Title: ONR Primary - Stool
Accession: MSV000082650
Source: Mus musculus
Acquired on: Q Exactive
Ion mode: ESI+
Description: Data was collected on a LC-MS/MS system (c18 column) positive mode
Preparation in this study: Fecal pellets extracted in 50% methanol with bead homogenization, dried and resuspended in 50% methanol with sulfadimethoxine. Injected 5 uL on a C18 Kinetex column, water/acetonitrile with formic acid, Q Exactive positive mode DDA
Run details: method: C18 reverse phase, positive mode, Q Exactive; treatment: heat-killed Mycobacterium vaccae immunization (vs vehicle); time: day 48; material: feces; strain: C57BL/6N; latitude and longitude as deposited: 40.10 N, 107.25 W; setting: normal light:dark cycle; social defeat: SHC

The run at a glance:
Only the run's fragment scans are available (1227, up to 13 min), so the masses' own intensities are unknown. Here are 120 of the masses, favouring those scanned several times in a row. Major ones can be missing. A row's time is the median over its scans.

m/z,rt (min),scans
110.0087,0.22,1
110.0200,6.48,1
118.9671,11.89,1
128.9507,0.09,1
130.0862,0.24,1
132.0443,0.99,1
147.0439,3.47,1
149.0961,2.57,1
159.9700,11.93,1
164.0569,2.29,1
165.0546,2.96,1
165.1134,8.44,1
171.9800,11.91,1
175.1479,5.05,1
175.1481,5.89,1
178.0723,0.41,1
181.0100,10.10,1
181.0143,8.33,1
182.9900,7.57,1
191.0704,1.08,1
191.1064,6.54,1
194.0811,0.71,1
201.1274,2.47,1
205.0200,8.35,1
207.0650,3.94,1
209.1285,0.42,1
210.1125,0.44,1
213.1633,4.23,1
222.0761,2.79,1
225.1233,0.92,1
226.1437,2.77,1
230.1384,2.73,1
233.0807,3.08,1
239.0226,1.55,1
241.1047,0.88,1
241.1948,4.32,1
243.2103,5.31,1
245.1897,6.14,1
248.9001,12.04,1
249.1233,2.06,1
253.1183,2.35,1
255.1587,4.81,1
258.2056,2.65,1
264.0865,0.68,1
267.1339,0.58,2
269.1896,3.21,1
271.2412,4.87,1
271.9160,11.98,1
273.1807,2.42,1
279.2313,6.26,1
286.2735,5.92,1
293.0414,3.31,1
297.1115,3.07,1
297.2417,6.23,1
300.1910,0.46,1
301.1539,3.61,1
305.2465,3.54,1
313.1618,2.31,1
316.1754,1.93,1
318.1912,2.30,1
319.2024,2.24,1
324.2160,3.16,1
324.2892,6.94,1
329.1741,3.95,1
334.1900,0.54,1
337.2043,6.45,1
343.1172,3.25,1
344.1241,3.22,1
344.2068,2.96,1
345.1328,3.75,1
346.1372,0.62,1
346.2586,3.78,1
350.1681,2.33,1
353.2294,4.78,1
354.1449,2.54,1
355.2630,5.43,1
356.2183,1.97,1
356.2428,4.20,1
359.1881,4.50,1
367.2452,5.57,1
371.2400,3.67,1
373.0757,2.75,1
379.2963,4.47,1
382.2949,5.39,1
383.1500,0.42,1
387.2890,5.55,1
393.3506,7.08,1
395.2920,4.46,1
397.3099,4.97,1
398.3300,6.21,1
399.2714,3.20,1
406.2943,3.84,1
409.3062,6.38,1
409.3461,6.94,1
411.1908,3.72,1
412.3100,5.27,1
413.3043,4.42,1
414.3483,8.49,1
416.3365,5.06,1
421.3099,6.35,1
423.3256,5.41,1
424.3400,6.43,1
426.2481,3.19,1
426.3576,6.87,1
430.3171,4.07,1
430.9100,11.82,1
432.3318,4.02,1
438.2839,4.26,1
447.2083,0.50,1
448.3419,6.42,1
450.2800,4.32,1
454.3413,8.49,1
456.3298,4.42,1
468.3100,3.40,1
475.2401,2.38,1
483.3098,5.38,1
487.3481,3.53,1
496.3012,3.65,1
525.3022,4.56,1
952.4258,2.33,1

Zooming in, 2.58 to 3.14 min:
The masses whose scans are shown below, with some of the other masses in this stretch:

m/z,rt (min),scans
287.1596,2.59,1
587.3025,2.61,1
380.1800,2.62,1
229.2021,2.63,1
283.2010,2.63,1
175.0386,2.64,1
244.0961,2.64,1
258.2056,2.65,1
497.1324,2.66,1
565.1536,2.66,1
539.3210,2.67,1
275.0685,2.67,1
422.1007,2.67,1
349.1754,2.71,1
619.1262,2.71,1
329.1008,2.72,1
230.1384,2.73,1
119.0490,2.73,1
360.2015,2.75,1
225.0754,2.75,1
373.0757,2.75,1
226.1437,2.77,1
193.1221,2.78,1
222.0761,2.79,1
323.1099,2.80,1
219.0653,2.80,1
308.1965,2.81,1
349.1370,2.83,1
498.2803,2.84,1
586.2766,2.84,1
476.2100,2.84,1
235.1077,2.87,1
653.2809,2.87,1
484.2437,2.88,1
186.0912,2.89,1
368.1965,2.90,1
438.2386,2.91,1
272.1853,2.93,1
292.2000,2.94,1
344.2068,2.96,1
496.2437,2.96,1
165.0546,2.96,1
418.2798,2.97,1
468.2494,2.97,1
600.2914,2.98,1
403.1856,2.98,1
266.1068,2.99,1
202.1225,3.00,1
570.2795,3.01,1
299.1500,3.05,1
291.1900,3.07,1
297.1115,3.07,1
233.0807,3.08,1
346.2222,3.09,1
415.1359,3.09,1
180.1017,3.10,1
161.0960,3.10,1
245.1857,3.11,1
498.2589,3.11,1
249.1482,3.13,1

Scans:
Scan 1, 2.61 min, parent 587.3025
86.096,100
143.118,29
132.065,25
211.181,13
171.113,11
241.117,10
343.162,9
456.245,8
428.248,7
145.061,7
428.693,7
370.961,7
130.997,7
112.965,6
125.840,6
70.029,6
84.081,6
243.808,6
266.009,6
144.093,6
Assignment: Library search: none. No confident formula. Small ions: 171.113 C8H15N2O2+, 145.061 C5H9N2O3+, 143.118 C7H15N2O+, 132.065 C5H10NO3+, 86.096 C5H12N+, 84.081 C5H10N+, 70.029 C3H4NO+. Often a marker: 86.096 (leucine or isoleucine immonium); isomers are possible.

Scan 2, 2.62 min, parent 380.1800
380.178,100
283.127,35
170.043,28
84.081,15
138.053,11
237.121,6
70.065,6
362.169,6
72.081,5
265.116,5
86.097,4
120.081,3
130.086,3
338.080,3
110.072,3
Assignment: C16H27N3NaO6+; most likely C16H27N3O6 as [M+Na]+. No structure assigned. Class: Carboxylic acids and derivatives.
Peak formulas, by exact mass: m/z 70.065 C4H8N+ | m/z 72.081 C4H10N+ | m/z 84.081 C5H10N+ | m/z 86.097 C5H12N+ | m/z 110.072 C5H8N3+ | m/z 120.081 C8H10N+ | m/z 130.086 C6H12NO2+ | m/z 138.053 C5H9NNaO2+ | m/z 170.043 C5H9NNaO4+ | m/z 237.121 C10H18N2NaO3+ | m/z 265.116 C11H18N2NaO4+ | m/z 283.127 C11H20N2NaO5+ | m/z 362.169 C16H25N3NaO5+ | m/z 380.178 C16H27N3NaO6+ (precursor)

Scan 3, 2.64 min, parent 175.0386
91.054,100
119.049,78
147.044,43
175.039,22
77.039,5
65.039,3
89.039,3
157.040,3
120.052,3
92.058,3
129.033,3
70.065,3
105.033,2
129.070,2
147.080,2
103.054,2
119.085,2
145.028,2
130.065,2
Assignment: Ion formula C10H7O3+; adduct and structure open. May be an in-source fragment.
Peak formulas, by exact mass: m/z 77.039 C6H5+ | m/z 91.054 C7H7+ | m/z 119.049 C8H7O+ | m/z 147.044 C9H7O2+ | m/z 175.039 C10H7O3+ (precursor)

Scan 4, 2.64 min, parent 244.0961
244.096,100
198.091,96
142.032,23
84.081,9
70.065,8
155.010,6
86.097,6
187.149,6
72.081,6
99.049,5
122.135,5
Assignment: Ion formula C14H14NO3+; adduct and structure open.
Peak formulas, by exact mass: m/z 70.065 C4H8N+ | m/z 198.091 C13H12NO+ | m/z 244.096 C14H14NO3+ (precursor)

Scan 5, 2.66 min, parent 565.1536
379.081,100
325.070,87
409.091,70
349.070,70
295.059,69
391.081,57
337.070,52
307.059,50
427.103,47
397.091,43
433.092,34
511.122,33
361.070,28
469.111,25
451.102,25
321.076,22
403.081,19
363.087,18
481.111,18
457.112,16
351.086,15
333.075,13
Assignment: Isoschaftoside, C26H28O14, [M+H]+, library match (level 2). SMILES c1(O)c(C2OCC(O)C(O)C2O)c(O)c(C2OC(CO)C(O)C(O)C2O)c2oc(-c3ccc(O)cc3)cc(=O)c12 Alternative with the same formula: Schaftoside (O=c1cc(-c2ccc(O)cc2)oc2c(C3OCC(O)C(O)C3O)c(O)c(C3OC(CO)C(O)C(O)C3O)c(O)c12).
Peak formulas, by exact mass: m/z 295.059 C17H11O5+ | m/z 307.059 C18H11O5+ | m/z 321.076 C19H13O5+ | m/z 325.070 C18H13O6+ | m/z 337.070 C19H13O6+ | m/z 351.086 C20H15O6+ | m/z 397.091 C21H17O8+ | m/z 403.081 C23H15O7+ | m/z 427.103 C22H19O9+ | m/z 433.092 C24H17O8+ | m/z 451.102 C24H19O9+ | m/z 457.112 C23H21O10+ | m/z 469.111 C24H21O10+ | m/z 481.111 C25H21O10+ | m/z 511.122 C26H23O11+

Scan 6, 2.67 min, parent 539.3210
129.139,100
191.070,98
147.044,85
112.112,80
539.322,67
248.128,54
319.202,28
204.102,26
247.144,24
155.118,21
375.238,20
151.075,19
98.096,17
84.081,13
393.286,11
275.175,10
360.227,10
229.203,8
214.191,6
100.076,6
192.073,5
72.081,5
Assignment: C30H43N4O5+; most likely C30H42N4O5 as [M+H]+. No structure assigned.
Peak formulas, by exact mass: m/z 72.081 C4H10N+ | m/z 84.081 C5H10N+ | m/z 98.096 C6H12N+ | m/z 100.076 C5H10NO+ | m/z 112.112 C7H14N+ | m/z 129.139 C7H17N2+ | m/z 147.044 C9H7O2+ | m/z 151.075 C9H11O2+ | m/z 155.118 C8H15N2O+ | m/z 191.070 C11H11O3+ | m/z 204.102 C12H14NO2+ | m/z 214.191 C11H24N3O+ | m/z 229.203 C11H25N4O+ | m/z 247.144 C14H19N2O2+ | m/z 248.128 C14H18NO3+ | m/z 275.175 C16H23N2O2+ | m/z 319.202 C18H27N2O3+ | m/z 360.227 C20H30N3O3+ | m/z 375.238 C20H31N4O3+ | m/z 393.286 C21H37N4O3+ | m/z 539.322 C30H43N4O5+ (precursor)
Chance of each structure for C30H42N4O5 [M+H]+: COc1ccc(C=CC(=O)N2CCCCNCCCNC(c3ccc(O)cc3)CC(=O)NCCC2)cc1OC (in silico) 0.13 | something else 0.87

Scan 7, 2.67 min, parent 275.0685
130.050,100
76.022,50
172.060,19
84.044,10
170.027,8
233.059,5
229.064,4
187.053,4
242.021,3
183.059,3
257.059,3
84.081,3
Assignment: Ion formula C10H15N2O5S+; adduct and structure open.
Peak formulas, by exact mass: m/z 76.022 C2H6NS+ | m/z 84.044 C4H6NO+ | m/z 130.050 C5H8NO3+ | m/z 170.027 C7H8NO2S+ | m/z 172.060 C7H10NO4+ | m/z 229.064 C9H13N2O3S+ | m/z 233.059 C8H13N2O4S+
Chance of each structure for C10H16N2O6S [M+H-H2O]+: CC(=O)N(C(=O)C(N)CS)C(CCC(=O)O)C(=O)O (in silico) 0.06 | CC(=O)NC(CCC(=O)NC(CS)C(=O)O)C(=O)O (in silico) 0.04 | CC(=O)NC(CS)C(=O)NC(CCC(=O)O)C(=O)O (in silico) 0.03 | something else 0.87

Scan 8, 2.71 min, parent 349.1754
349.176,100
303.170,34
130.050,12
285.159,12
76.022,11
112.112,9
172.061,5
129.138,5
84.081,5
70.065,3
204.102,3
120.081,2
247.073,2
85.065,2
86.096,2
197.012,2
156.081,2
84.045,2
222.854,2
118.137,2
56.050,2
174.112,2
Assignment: Ion formula C18H25N2O5+; adduct and structure open.
Peak formulas, by exact mass: m/z 56.050 C3H6N+ | m/z 70.065 C4H8N+ | m/z 84.045 C4H6NO+ | m/z 84.081 C5H10N+ | m/z 85.065 C5H9O+ | m/z 86.096 C5H12N+ | m/z 112.112 C7H14N+ | m/z 120.081 C8H10N+ | m/z 129.138 C7H17N2+ | m/z 130.050 C5H8NO3+ | m/z 156.081 C11H10N+ | m/z 172.061 C7H10NO4+ | m/z 174.112 C8H16NO3+ | m/z 204.102 C12H14NO2+ | m/z 285.159 C17H21N2O2+ | m/z 303.170 C17H23N2O3+ | m/z 349.176 C18H25N2O5+ (precursor)
Chance of each structure for C18H24N2O5 [M+H]+: Enalaprilat, CC(NC(CCc1ccccc1)C(=O)O)C(=O)N1CCCC1C(=O)O 0.23 | Funebrine, CC1OC(=O)C(N=Cc2ccc(CO)n2C2C(=O)OC(C)C2C)C1C 0.07 | something else 0.70

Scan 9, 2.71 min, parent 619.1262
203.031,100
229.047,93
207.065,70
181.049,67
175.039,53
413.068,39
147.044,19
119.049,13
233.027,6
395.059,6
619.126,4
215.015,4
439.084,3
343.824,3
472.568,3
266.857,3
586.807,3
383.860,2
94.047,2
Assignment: C26H28NaO16+; most likely C26H28O16 as [M+Na]+. No structure assigned. Class: Organooxygen compounds.
Peak formulas, by exact mass: m/z 119.049 C8H7O+ | m/z 147.044 C9H7O2+ | m/z 175.039 C10H7O3+ | m/z 181.049 C9H9O4+ | m/z 203.031 C9H8NaO4+ | m/z 207.065 C11H11O4+ | m/z 215.015 C6H8NaO7+ | m/z 229.047 C11H10NaO4+ | m/z 233.027 C6H10NaO8+ | m/z 395.059 C15H16NaO11+ | m/z 413.068 C15H18NaO12+ | m/z 619.126 C26H28NaO16+ (precursor)
Chance of each structure for C26H28O16 [M+Na]+: COc1cc(C=CC(=O)OC(C(=O)O)C(O)C(O)C(OC(=O)c2cc(OC)c(O)c(OC)c2)C(=O)O)cc(OC)c1O (in silico) 0.15 | something else 0.85

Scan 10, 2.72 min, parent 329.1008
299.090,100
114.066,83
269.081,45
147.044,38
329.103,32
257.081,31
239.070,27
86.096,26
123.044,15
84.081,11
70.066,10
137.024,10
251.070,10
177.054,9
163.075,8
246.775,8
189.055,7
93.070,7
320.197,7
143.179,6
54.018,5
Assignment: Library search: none. No confident formula. Mass differences fit CH2O to 299.090. Small ions: 123.044 C7H7O2+, 114.066 C4H8N3O+, 93.070 C7H9+, 86.096 C5H12N+, 84.081 C5H10N+, 70.066 C4H8N+. Often a marker: 86.096 (leucine or isoleucine immonium); isomers are possible.

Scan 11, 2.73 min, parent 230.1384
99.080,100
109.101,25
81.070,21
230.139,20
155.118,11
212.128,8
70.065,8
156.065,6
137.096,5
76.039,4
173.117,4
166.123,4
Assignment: Ion formula C11H20NO4+; adduct and structure open.
Peak formulas, by exact mass: m/z 70.065 C4H8N+ | m/z 76.039 C2H6NO2+ | m/z 81.070 C6H9+ | m/z 99.080 C6H11O+ | m/z 109.101 C8H13+ | m/z 137.096 C9H13O+ | m/z 156.065 C7H10NO3+ | m/z 212.128 C11H18NO3+ | m/z 230.139 C11H20NO4+ (precursor)

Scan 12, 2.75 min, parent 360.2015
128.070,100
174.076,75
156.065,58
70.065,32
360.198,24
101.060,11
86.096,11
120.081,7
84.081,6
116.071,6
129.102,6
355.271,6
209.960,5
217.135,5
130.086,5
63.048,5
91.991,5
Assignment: C17H30NO7+; most likely C17H29NO7 as [M+H]+. No structure assigned. Class: Carboxylic acids and derivatives.
Peak formulas, by exact mass: m/z 70.065 C4H8N+ | m/z 84.081 C5H10N+ | m/z 86.096 C5H12N+ | m/z 101.060 C5H9O2+ | m/z 116.071 C5H10NO2+ | m/z 120.081 C8H10N+ | m/z 128.070 C6H10NO2+ | m/z 130.086 C6H12NO2+ | m/z 156.065 C7H10NO3+ | m/z 174.076 C7H12NO4+ | m/z 360.198 C17H30NO7+ (precursor)

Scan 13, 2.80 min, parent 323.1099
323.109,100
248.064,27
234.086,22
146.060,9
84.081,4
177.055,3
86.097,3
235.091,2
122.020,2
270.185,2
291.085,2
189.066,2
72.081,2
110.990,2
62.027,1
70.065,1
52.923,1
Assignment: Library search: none. No confident formula. Small ions: 86.097 C5H12N+, 84.081 C5H10N+, 72.081 C4H10N+, 70.065 C4H8N+.

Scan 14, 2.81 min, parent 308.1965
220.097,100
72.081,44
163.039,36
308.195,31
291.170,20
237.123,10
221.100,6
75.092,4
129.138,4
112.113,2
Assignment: [M+H]+ of C16H25N3O3; best candidate, uncertain: N-caffeoylspermidine, NCCCCNCCCNC(=O)C=Cc1ccc(O)c(O)c1.
Peak formulas, by exact mass: m/z 72.081 C4H10N+ | m/z 163.039 C9H7O3+ | m/z 220.097 C12H14NO3+ | m/z 237.123 C12H17N2O3+ | m/z 291.170 C16H23N2O3+ | m/z 308.195 C16H26N3O3+ (precursor)
Chance of each structure for C16H25N3O3 [M+H]+: N-caffeoylspermidine, NCCCCNCCCNC(=O)C=Cc1ccc(O)c(O)c1 0.54 | NCCCNCCCCNC(=O)C=Cc1ccc(O)c(O)c1 (in silico) 0.04 | something else 0.42

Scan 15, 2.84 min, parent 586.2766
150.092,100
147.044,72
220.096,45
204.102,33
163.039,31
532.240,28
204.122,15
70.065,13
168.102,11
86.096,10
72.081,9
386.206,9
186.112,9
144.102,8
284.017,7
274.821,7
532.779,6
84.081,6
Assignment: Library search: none. Tentative formulas, best first: C33H41NNaO7+, score 0.17. Small ions: 150.092 C9H12NO+, 144.102 C7H14NO2+, 86.096 C5H12N+, 84.081 C5H10N+, 72.081 C4H10N+, 70.065 C4H8N+.

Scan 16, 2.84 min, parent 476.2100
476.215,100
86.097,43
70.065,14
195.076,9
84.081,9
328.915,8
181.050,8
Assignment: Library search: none. No confident formula. Small ions: 86.097 C5H12N+, 84.081 C5H10N+, 70.065 C4H8N+. Often a marker: 86.097 (leucine or isoleucine immonium), 84.081 (lysine or pipecolate immonium), 70.065 (proline immonium); isomers are possible.

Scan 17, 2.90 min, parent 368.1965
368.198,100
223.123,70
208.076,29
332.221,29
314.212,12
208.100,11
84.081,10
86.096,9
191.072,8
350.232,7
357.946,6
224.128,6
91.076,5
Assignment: Tentative composition C21H26N3O3+.
Peak formulas, by exact mass: m/z 84.081 C5H10N+ | m/z 86.096 C5H12N+ | m/z 91.076 C4H11O2+ | m/z 191.072 C14H9N+• | m/z 208.076 C14H10NO+ | m/z 208.100 C14H12N2+• | m/z 223.123 C15H15N2+ | m/z 368.198 C21H26N3O3+ (precursor)

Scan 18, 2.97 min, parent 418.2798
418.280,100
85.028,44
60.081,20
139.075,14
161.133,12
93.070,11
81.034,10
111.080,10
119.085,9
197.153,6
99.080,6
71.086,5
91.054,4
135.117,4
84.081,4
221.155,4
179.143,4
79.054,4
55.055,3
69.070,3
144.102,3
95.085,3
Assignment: C21H40NO7+; most likely C21H39NO7 as [M+H]+. No structure assigned.
Peak formulas, by exact mass: m/z 55.055 C4H7+ | m/z 60.081 C3H10N+ | m/z 69.070 C5H9+ | m/z 71.086 C5H11+ | m/z 79.054 C6H7+ | m/z 81.034 C5H5O+ | m/z 84.081 C5H10N+ | m/z 85.028 C4H5O2+ | m/z 91.054 C7H7+ | m/z 93.070 C7H9+ | m/z 95.085 C7H11+ | m/z 99.080 C6H11O+ | m/z 111.080 C7H11O+ | m/z 119.085 C9H11+ | m/z 135.117 C10H15+ | m/z 139.075 C8H11O2+ | m/z 144.102 C7H14NO2+ | m/z 161.133 C12H17+ | m/z 179.143 C12H19O+ | m/z 197.153 C12H21O2+ | m/z 418.280 C21H40NO7+ (precursor)

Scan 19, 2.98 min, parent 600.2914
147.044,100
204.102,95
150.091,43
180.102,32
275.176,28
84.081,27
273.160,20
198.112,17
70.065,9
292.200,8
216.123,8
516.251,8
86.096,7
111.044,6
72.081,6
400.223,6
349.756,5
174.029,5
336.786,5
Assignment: C31H42N3O9+; most likely C31H41N3O9 as [M+H]+. No structure assigned.
Peak formulas, by exact mass: m/z 70.065 C4H8N+ | m/z 72.081 C4H10N+ | m/z 84.081 C5H10N+ | m/z 86.096 C5H12N+ | m/z 111.044 C6H7O2+ | m/z 147.044 C9H7O2+ | m/z 150.091 C9H12NO+ | m/z 180.102 C10H14NO2+ | m/z 198.112 C10H16NO3+ | m/z 204.102 C12H14NO2+ | m/z 216.123 C10H18NO4+ | m/z 273.160 C16H21N2O2+ | m/z 275.176 C16H23N2O2+ | m/z 400.223 C22H30N3O4+ | m/z 516.251 C30H34N3O5+

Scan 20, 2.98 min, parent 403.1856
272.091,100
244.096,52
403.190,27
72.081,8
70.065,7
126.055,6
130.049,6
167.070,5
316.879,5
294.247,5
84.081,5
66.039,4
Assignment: Tentative composition C21H27N2O6+.
Peak formulas, by exact mass: m/z 70.065 C4H8N+ | m/z 72.081 C4H10N+ | m/z 84.081 C5H10N+ | m/z 126.055 C6H8NO2+ | m/z 130.049 C5H8NO3+ | m/z 167.070 C9H11O3+ | m/z 244.096 C14H14NO3+ | m/z 272.091 C15H14NO4+ | m/z 403.190 C21H27N2O6+ (precursor)

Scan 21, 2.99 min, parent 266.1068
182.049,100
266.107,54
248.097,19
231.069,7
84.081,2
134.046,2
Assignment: [M+H]+ of C11H15N5OS, probably CSc1nc(NCC=C(C)CO)c2[nH]cnc2n1. Class: Imidazopyrimidines.
Peak formulas, by exact mass: m/z 182.049 C6H8N5S+ (piece *Nc1nc(SC)nc2nc[nH]c12) | m/z 231.069 C11H11N4S+ | m/z 248.097 C11H14N5S+ | m/z 266.107 C11H16N5OS+ (precursor)
Chance of each structure for C11H15N5OS [M+H]+: CSc1nc(NCC=C(C)CO)c2[nH]cnc2n1 0.80 | something else 0.20

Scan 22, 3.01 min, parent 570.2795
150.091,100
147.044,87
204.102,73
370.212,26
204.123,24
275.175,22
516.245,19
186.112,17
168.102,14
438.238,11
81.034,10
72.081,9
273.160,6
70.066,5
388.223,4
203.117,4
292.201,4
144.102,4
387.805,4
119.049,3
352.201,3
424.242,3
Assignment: C30H40N3O8+; most likely C30H39N3O8 as [M+H]+. No structure assigned.
Peak formulas, by exact mass: m/z 70.066 C4H8N+ | m/z 72.081 C4H10N+ | m/z 81.034 C5H5O+ | m/z 147.044 C9H7O2+ | m/z 150.091 C9H12NO+ | m/z 168.102 C9H14NO2+ | m/z 186.112 C9H16NO3+ | m/z 204.102 C12H14NO2+ | m/z 204.123 C9H18NO4+ | m/z 273.160 C16H21N2O2+ | m/z 275.175 C16H23N2O2+ | m/z 370.212 C21H28N3O3+ | m/z 388.223 C21H30N3O4+ | m/z 438.238 C25H32N3O4+ | m/z 516.245 C27H36N2O8+•

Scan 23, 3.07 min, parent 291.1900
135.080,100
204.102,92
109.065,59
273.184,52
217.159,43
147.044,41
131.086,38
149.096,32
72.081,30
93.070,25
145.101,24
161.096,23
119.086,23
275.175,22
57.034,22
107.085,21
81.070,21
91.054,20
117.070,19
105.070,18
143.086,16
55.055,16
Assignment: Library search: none. No confident formula. Small ions: 145.101 C11H13+, 143.086 C11H11+, 131.086 C10H11+, 119.086 C9H11+, 117.070 C9H9+, 107.085 C8H11+, 105.070 C8H9+, 93.070 C7H9+, 91.054 C7H7+, 81.070 C6H9+, 72.081 C4H10N+, 57.034 C3H5O+, 55.055 C4H7+. Often a marker: 91.054 (benzyl or tropylium); isomers are possible.

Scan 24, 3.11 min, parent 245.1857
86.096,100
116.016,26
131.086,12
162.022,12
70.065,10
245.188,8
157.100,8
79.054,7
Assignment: [M+H]+ of C12H24N2O3; a weak lead is H-Leu-Ile-OH, CCC(C)C(NC(=O)C(N)CC(C)C)C(=O)O or something close to it.
Peak formulas, by exact mass: m/z 70.065 C4H8N+ | m/z 79.054 C6H7+ | m/z 86.096 C5H12N+ | m/z 131.086 C10H11+ | m/z 245.188 C12H25N2O3+ (precursor)
Chance of each structure for C12H24N2O3 [M+H]+: H-Leu-Ile-OH, CCC(C)C(NC(=O)C(N)CC(C)C)C(=O)O 0.18 | Isoleucylisoleucine, CCC(C)C(N)C(=O)NC(C(=O)O)C(C)CC 0.04 | H-Ile-Leu-OH, CCC(C)C(N)C(=O)NC(CC(C)C)C(=O)O 0.03 | Leucylleucine, CC(C)CC(N)C(=O)NC(CC(C)C)C(=O)O 0.03 | something else 0.72

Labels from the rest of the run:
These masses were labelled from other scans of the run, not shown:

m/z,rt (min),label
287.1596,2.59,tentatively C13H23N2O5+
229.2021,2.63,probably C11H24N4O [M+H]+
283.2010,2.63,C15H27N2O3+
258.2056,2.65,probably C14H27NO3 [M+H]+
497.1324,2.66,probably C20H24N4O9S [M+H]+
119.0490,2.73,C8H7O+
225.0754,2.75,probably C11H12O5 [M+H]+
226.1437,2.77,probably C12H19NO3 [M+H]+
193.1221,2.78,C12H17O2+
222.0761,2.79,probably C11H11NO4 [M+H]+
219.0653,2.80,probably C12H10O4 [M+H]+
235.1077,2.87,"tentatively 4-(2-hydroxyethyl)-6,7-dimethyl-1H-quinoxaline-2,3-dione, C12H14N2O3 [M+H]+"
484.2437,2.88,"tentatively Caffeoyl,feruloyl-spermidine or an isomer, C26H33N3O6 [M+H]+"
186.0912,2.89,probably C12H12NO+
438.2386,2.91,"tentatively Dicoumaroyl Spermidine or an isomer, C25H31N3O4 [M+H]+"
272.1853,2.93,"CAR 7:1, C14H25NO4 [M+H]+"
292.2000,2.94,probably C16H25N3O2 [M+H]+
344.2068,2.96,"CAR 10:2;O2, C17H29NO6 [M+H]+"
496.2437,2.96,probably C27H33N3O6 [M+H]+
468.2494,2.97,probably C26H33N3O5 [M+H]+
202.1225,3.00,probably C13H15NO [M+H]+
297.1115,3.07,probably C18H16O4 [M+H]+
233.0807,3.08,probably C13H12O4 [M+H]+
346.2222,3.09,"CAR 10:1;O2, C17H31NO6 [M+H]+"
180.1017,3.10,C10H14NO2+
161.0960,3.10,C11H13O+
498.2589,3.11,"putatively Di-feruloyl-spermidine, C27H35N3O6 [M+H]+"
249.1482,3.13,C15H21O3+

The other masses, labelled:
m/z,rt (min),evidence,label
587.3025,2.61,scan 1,unlabelled
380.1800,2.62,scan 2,probably C16H27N3O6 [M+Na]+
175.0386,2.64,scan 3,C10H7O3+
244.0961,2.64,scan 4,C14H14NO3+
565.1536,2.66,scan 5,"putatively Isoschaftoside or an isomer, C26H28O14 [M+H]+"
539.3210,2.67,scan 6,probably C30H42N4O5 [M+H]+
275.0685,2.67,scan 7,C10H15N2O5S+
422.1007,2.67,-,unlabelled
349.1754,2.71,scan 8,C18H25N2O5+
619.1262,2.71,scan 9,probably C26H28O16 [M+Na]+
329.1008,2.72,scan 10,unlabelled
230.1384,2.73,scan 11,C11H20NO4+
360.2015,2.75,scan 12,probably C17H29NO7 [M+H]+
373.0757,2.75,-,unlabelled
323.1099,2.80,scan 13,unlabelled
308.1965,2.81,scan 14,"tentatively N-caffeoylspermidine, C16H25N3O3 [M+H]+"
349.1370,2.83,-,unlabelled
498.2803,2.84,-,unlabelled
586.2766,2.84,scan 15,unlabelled
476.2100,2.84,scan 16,unlabelled
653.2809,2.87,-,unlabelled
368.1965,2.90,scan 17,tentatively C21H26N3O3+
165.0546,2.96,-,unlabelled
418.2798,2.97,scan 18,probably C21H39NO7 [M+H]+
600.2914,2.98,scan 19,probably C31H41N3O9 [M+H]+
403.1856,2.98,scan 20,tentatively C21H27N2O6+
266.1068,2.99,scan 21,"likely CSc1nc(NCC=C(C)CO)c2[nH]cnc2n1, C11H15N5OS [M+H]+"
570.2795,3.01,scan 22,probably C30H39N3O8 [M+H]+
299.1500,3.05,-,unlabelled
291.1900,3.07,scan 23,unlabelled
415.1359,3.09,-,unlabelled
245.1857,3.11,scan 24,"tentatively H-Leu-Ile-OH or an isomer, C12H24N2O3 [M+H]+"